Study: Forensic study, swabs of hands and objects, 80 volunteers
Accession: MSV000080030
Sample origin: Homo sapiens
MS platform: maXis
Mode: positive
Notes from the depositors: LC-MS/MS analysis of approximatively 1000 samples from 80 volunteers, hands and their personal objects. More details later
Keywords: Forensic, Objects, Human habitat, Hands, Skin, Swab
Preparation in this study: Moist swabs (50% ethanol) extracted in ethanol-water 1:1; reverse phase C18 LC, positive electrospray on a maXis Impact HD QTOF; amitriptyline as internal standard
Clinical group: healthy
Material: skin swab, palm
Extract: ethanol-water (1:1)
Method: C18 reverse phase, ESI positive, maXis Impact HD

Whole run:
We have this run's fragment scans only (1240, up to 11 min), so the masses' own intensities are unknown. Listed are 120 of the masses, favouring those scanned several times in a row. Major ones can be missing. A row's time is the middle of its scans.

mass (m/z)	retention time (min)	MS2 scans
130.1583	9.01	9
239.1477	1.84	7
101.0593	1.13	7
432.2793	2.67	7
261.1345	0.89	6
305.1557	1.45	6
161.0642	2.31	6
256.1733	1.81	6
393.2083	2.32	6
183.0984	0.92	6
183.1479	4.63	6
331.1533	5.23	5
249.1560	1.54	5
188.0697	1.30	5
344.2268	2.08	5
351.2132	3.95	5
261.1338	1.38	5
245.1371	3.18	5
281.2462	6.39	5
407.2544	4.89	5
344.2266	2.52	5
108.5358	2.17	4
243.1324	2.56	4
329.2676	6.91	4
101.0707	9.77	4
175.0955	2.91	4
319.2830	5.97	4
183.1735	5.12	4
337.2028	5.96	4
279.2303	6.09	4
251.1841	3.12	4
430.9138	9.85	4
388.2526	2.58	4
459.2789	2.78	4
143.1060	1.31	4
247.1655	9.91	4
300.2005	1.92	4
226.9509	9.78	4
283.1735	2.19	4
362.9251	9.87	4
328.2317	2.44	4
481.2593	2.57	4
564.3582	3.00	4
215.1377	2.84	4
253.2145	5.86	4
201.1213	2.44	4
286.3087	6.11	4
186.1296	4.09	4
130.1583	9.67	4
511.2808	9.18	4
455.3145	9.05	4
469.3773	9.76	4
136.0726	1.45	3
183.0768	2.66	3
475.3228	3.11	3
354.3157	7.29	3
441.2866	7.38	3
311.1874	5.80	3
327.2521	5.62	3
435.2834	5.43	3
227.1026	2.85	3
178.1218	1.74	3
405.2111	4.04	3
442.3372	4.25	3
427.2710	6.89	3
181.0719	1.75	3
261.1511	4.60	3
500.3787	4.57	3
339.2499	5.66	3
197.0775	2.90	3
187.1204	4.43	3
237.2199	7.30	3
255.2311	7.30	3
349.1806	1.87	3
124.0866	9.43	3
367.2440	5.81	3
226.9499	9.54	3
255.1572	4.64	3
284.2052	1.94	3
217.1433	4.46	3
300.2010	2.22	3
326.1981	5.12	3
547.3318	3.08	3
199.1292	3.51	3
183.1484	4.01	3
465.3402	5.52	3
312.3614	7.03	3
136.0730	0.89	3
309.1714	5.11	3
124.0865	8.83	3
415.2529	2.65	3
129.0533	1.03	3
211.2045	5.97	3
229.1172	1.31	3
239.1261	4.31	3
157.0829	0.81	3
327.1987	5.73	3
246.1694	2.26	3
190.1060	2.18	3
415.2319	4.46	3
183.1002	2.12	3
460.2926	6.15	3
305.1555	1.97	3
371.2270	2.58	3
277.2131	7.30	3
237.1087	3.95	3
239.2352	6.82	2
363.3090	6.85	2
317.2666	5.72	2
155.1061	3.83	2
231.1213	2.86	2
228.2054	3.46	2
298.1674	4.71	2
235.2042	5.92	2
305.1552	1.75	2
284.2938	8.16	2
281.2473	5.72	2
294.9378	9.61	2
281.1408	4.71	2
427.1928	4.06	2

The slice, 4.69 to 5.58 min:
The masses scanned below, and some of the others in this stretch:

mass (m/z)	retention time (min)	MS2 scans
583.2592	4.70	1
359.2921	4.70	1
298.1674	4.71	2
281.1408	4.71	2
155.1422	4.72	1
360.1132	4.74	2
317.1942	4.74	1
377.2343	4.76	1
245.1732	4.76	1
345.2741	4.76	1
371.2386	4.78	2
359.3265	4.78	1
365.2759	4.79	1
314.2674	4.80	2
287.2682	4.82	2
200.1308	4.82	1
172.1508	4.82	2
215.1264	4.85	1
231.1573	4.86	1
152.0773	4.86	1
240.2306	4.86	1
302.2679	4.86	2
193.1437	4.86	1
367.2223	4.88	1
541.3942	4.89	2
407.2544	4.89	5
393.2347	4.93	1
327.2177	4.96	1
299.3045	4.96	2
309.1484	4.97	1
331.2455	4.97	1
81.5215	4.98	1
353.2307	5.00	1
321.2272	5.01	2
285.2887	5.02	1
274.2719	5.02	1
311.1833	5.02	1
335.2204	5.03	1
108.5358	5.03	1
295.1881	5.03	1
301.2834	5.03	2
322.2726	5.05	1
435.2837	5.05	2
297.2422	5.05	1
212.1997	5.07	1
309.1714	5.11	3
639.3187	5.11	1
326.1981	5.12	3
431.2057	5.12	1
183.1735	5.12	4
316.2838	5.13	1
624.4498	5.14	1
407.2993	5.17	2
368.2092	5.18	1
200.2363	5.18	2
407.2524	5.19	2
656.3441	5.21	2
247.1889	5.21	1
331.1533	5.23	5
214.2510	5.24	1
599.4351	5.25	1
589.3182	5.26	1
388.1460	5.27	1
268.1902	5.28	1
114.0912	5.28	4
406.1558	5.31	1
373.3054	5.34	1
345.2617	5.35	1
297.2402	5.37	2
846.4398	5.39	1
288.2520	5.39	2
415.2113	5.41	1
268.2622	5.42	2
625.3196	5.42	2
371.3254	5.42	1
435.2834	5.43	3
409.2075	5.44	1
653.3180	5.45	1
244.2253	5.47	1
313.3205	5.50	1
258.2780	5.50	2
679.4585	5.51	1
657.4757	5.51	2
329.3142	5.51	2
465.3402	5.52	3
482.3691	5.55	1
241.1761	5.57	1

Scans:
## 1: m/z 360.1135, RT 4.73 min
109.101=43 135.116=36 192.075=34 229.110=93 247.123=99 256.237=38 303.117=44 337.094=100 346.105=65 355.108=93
Fragments with one fitting formula: 135.116 C10H15+, 109.101 C8H13+.

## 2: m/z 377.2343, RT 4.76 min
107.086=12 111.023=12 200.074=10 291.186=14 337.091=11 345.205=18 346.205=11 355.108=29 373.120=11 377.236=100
No confident match or formula.

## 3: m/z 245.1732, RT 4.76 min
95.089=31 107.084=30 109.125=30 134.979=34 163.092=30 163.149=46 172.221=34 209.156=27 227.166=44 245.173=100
Tentative composition C13H25O4+. Some main peaks are unassigned, so the spectrum may be mixed.

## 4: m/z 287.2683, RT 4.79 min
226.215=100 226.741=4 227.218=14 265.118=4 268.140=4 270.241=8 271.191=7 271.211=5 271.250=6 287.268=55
Ion C16H35N2O2+, likely [M+H]+ of C16H34N2O2; structure open.
Ranked candidates for C16H34N2O2 [M+H]+: 15% N-[2-(2-hydroxyethylamino)ethyl]dodecanamide, CCCCCCCCCCCC(=O)NCCNCCO; 10% N-[2-(2-aminoethoxy)ethyl]dodecanamide, CCCCCCCCCCCC(=O)NCCOCCN; 75% something else
Fragment ions: 287.268 precursor; 270.241 C16H32NO2+ (NH3 lost); 226.215 C14H28NO+ (C2H7NO lost)

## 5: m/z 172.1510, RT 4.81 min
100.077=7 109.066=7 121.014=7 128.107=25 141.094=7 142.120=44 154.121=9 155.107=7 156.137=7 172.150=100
Unassigned.

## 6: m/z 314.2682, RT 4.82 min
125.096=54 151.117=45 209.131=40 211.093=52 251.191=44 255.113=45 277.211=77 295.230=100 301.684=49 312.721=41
Tentative composition C18H36NO3+. Some main peaks are unassigned, so the spectrum may be mixed.

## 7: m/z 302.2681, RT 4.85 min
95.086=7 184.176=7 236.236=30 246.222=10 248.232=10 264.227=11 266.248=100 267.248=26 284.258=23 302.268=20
Tentative composition C17H36NO3+. This scan alone may not settle the call.
Ranked candidates for C17H35NO3 [M+H]+: 4% 2-dodecyl-5-(hydroxymethyl)pyrrolidine-3,4-diol, CCCCCCCCCCCCC1NC(CO)C(O)C1O; 3% 2-(hydroxymethyl)-6-undecylpiperidine-3,4-diol, CCCCCCCCCCCC1CC(O)C(O)C(CO)N1; 3% 2-dodecylpiperidine-3,4,5-triol, CCCCCCCCCCCCC1NCC(O)C(O)C1O; 90% something else
Fragment ions: 302.268 precursor; 284.258 C17H34NO2+ (H2O lost); 266.248 C17H32NO+ (2 H2O lost); 236.236 C16H30N+; 95.086 C7H11+

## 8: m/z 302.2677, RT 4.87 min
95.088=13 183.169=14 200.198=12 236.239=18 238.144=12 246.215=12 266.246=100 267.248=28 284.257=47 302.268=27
Composition C17H36NO3+; not identified further.
Fragment ions: 302.268 precursor; 284.257 C17H34NO2+ (H2O lost); 266.246 C17H32NO+ (2 H2O lost)

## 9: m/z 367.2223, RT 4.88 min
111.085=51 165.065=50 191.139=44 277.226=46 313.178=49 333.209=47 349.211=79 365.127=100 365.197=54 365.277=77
Tentative composition C22H32NaO3+. Another ion of the same compound would help confirm this. Some main peaks are unassigned, so the spectrum may be mixed.

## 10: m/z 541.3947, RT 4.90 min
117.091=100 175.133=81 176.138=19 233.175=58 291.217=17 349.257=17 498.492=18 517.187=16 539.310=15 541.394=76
Likely PPG (9), CC(O)COC(C)COC(C)COC(C)COC(C)COC(C)COC(C)COC(C)COC(C)CO (C27H56O10, [M+H]+).

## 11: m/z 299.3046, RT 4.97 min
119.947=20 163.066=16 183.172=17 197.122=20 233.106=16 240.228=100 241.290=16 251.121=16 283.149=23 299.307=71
No confident match or formula.

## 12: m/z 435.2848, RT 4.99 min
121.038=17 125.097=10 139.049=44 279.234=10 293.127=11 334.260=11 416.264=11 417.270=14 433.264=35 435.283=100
Tentative composition C24H39N2O5+. This scan alone may not settle the call.

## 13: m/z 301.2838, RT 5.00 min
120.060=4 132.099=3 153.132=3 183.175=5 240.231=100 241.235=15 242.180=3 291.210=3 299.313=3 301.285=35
Likely lauramidopropyl dimethylamine oxide, CCCCCCCCCCCC(=O)NCCC[N+](C)(C)[O-] or a close isomer (C17H36N2O2, [M+H]+). Likely class: Fatty Acyls. This scan alone may not settle the call.
Fragment ions: 301.285 precursor; 240.231 C15H30NO+ (C2H7NO lost); 183.175 C12H23O+

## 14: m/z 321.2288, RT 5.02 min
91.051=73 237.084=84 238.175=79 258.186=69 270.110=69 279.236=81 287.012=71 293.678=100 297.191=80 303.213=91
Tentative composition C16H33O6+. This scan alone may not settle the call. Some main peaks are unassigned, so the spectrum may be mixed.

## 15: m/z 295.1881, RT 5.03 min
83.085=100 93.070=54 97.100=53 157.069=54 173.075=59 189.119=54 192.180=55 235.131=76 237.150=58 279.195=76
Tentative formulas, best first: C17H27O4+ 0.11. Fragments with one fitting formula: 97.100 C7H13+, 93.070 C7H9+, 83.085 C6H11+.

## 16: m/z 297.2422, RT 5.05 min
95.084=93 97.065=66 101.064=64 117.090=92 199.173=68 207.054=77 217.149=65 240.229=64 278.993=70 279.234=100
Composition C18H33O3+; not identified further. Some main peaks are unassigned, so the spectrum may be mixed.

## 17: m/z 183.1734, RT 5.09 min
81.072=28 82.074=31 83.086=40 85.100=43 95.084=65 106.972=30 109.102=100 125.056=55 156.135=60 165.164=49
Ion C12H23O+, likely [M+H]+ of C12H22O; structure open.

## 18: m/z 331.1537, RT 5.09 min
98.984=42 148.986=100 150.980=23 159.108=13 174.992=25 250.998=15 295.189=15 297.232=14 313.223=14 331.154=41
Tentative composition C14H28NaO5S+. Another ion of the same compound would help confirm this. Some main peaks are unassigned, so the spectrum may be mixed.

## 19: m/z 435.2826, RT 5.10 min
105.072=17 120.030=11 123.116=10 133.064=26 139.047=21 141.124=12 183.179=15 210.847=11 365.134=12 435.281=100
Tentative composition C24H39N2O5+. This scan alone may not settle the call.

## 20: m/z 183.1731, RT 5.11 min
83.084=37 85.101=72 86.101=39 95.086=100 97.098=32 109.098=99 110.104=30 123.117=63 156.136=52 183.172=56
Fragments with one fitting formula: 123.117 C9H15+, 95.086 C7H11+, 85.101 C6H13+.

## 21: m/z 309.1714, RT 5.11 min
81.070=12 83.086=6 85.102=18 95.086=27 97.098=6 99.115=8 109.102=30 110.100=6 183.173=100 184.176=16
Tentative formulas, best first: C14H29O5S+ 0.09. Fragments with one fitting formula: 109.102 C8H13+, 95.086 C7H11+, 83.086 C6H11+, 81.070 C6H9+.

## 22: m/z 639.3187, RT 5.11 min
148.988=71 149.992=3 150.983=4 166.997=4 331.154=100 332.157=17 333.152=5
Composition C28H56NaO10S2+; not identified further.
Fragment ions: 148.988 C2H6NaO4S+

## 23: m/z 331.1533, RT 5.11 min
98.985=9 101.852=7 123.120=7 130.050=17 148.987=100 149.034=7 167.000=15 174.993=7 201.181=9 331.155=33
Tentative composition C14H28NaO5S+.
Ranked candidates for C14H28O5S [M+Na]+: 38% 2-dodecanoyloxyethanesulfonic acid, CCCCCCCCCCCC(=O)OCCS(=O)(=O)O; 62% something else
Fragment ions: 331.155 precursor; 167.000 C4H7O5S+; 148.987 C2H6NaO4S+

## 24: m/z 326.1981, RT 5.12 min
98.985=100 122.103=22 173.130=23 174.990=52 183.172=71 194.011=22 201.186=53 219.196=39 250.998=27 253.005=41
Unassigned.

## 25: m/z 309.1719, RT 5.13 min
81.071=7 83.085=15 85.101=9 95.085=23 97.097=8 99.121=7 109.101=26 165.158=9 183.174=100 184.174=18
Tentative formulas, best first: C14H29O5S+ 0.19; C17H26ClN2O+ 0.08. Fragments with one fitting formula: 109.101 C8H13+, 95.085 C7H11+, 85.101 C6H13+, 83.085 C6H11+.

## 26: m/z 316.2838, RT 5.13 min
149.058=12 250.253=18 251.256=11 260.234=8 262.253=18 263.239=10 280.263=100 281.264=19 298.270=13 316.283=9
Composition C18H38NO3+; not identified further.
Ranked candidates: 24% FA 18:1+1O, CCCCCCCCC1OC1CCCCCCCC(=O)O as [M+NH4]+; 9% Prosopine, CC(O)CCCCCCCCCCC1CCC(O)C(CO)N1 as [M+H]+; 67% something else
Fragment ions: 316.283 precursor; 280.263 C18H34NO+ (2 H2O lost); 262.253 C18H32N+ (3 H2O lost); 250.253 C17H32N+

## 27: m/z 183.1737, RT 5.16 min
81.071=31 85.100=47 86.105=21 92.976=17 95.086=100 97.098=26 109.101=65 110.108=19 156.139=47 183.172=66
Composition C12H23O+; not identified further. This scan alone may not settle the call.

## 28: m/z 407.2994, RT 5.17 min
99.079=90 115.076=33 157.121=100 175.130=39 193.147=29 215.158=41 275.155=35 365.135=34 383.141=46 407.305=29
Tentative composition C21H43O7+. Some main peaks are unassigned, so the spectrum may be mixed.

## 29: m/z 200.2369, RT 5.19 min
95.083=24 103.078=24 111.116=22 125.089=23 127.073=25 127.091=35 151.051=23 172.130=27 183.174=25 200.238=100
Tentative composition C13H30N+. Some main peaks are unassigned, so the spectrum may be mixed.

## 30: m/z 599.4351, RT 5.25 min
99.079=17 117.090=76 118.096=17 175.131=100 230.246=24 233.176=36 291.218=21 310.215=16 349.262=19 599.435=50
Tentative composition C30H63O11+. This scan alone may not settle the call.

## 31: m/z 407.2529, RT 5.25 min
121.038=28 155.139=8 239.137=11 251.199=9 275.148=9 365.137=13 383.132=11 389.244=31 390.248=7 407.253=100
Precursor loses H2O to 389.244.

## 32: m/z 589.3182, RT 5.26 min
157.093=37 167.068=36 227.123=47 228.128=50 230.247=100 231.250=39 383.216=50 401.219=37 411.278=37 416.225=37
Composition C29H49O12+; not identified further. This scan alone may not settle the call. Some main peaks are unassigned, so the spectrum may be mixed.

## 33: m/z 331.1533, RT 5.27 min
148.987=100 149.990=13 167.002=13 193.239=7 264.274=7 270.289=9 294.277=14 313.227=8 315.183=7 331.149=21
Tentative composition C14H28NaO5S+.
Ranked candidates for C14H28O5S [M+Na]+: 45% 2-dodecanoyloxyethanesulfonic acid, CCCCCCCCCCCC(=O)OCCS(=O)(=O)O; 55% something else
Fragment ions: 148.987 C2H6NaO4S+

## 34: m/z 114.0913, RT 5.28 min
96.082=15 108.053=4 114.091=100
Composition C6H12NO+; not identified further. This scan alone may not settle the call.

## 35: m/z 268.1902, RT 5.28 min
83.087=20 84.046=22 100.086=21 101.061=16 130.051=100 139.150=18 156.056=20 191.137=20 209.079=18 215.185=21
Tentative composition C15H26NO3+. Some main peaks are unassigned, so the spectrum may be mixed.

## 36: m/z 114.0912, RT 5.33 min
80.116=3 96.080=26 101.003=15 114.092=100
Ion C6H12NO+, likely [M+H]+ of C6H11NO; structure open.
Fragment ions: 114.092 precursor; 96.080 C6H10N+ (H2O lost)

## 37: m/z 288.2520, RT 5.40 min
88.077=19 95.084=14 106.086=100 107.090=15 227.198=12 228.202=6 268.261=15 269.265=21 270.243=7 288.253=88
Tentatively Lauryl diethanolamide, CCCCCCCCCCCC(=O)N(CCO)CCO or a related isomer (C16H33NO3, [M+H]+).
Fragment ions: 288.253 precursor; 270.243 C16H32NO2+ (H2O lost); 106.086 C4H12NO2+

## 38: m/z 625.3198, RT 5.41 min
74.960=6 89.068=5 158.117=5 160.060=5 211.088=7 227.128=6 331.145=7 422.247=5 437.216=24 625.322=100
Composition C30H50NaO12+; not identified further. Another ion of the same compound would help confirm this.

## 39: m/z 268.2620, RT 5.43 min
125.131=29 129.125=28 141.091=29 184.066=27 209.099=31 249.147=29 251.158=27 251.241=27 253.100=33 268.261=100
Tentative composition C17H34NO+. Some main peaks are unassigned, so the spectrum may be mixed.

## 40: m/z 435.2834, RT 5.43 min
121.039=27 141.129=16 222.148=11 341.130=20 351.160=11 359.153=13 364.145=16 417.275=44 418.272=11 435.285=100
Tentative composition C24H39N2O5+.

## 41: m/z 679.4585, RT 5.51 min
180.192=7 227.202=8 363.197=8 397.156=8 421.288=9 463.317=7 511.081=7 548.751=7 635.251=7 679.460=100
Tentative composition C33H68NaO12+. Another ion of the same compound would help confirm this.

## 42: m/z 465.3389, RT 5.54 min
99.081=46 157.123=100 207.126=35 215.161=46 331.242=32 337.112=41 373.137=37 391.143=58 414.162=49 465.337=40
Tentative composition C24H49O8+. This scan alone may not settle the call. Some main peaks are unassigned, so the spectrum may be mixed.

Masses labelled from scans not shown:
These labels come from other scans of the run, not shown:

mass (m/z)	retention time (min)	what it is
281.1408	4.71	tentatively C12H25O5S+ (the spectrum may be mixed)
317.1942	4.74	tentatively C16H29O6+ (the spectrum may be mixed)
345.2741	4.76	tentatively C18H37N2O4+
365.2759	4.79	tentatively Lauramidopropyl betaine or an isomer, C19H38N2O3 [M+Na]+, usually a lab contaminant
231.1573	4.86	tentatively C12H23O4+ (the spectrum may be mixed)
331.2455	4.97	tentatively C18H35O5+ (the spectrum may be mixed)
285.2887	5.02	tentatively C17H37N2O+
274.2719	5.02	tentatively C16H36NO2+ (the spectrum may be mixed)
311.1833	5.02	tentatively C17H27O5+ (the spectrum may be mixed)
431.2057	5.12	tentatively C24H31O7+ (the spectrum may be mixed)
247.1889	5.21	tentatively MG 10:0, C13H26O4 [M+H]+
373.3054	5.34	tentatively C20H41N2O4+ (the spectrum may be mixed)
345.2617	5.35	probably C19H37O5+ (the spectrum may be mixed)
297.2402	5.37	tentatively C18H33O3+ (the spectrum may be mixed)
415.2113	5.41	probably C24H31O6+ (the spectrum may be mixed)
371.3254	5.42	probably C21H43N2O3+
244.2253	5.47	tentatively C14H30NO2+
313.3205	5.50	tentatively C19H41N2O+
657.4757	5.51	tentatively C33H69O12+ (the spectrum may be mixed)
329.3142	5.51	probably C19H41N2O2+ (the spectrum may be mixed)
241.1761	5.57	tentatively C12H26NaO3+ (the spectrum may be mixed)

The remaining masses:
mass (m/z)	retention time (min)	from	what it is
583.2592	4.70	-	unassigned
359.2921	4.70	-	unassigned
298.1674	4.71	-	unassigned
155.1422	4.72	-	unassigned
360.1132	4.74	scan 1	unassigned
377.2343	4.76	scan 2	unassigned
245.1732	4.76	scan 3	tentatively C13H25O4+ (the spectrum may be mixed)
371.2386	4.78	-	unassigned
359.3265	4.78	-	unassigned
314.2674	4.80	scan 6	tentatively C18H36NO3+ (the spectrum may be mixed)
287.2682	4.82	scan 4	probably C16H34N2O2 [M+H]+
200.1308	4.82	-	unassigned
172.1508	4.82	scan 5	unassigned
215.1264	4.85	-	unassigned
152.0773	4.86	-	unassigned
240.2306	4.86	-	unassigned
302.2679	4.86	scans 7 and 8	tentatively C17H36NO3+
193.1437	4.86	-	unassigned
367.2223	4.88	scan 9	tentatively C22H32NaO3+ (the spectrum may be mixed)
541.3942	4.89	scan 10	likely PPG (9), C27H56O10 [M+H]+, usually a lab contaminant
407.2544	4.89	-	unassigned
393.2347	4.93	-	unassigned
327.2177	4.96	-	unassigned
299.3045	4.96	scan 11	unassigned
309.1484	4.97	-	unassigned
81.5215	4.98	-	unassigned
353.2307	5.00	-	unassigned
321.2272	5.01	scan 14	tentatively C16H33O6+ (the spectrum may be mixed)
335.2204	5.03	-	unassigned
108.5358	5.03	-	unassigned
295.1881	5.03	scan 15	unassigned
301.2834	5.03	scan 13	likely lauramidopropyl dimethylamine oxide or an isomer, C17H36N2O2 [M+H]+, usually a lab contaminant
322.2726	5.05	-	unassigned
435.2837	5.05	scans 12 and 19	tentatively C24H39N2O5+
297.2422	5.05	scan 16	probably C18H33O3+ (the spectrum may be mixed)
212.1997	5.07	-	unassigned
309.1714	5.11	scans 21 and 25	unassigned
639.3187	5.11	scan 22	C28H56NaO10S2+
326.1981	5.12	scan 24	unassigned
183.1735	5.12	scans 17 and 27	probably C12H22O [M+H]+
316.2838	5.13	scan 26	C18H38NO3+
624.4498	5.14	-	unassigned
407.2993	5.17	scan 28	tentatively C21H43O7+ (the spectrum may be mixed)
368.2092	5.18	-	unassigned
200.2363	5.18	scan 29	tentatively C13H30N+ (the spectrum may be mixed)
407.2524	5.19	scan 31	unassigned
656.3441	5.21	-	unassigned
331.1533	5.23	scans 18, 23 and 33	tentatively C14H28NaO5S+ (the spectrum may be mixed)
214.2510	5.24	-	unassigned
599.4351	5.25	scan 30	tentatively C30H63O11+
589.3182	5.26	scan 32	probably C29H49O12+ (the spectrum may be mixed)
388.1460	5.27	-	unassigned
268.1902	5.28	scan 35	tentatively C15H26NO3+ (the spectrum may be mixed)
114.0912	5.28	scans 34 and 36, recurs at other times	probably C6H11NO [M+H]+ (perhaps background, or a peak's tail)
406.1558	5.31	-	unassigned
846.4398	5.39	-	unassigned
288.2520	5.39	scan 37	tentatively Lauryl diethanolamide or an isomer, C16H33NO3 [M+H]+, usually a lab contaminant
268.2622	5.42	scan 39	tentatively C17H34NO+ (the spectrum may be mixed)
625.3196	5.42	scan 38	probably C30H50NaO12+
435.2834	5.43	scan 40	tentatively C24H39N2O5+
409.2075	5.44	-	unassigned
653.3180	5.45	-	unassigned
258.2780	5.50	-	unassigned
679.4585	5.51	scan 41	tentatively C33H68NaO12+
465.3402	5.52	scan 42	tentatively C24H49O8+ (the spectrum may be mixed)
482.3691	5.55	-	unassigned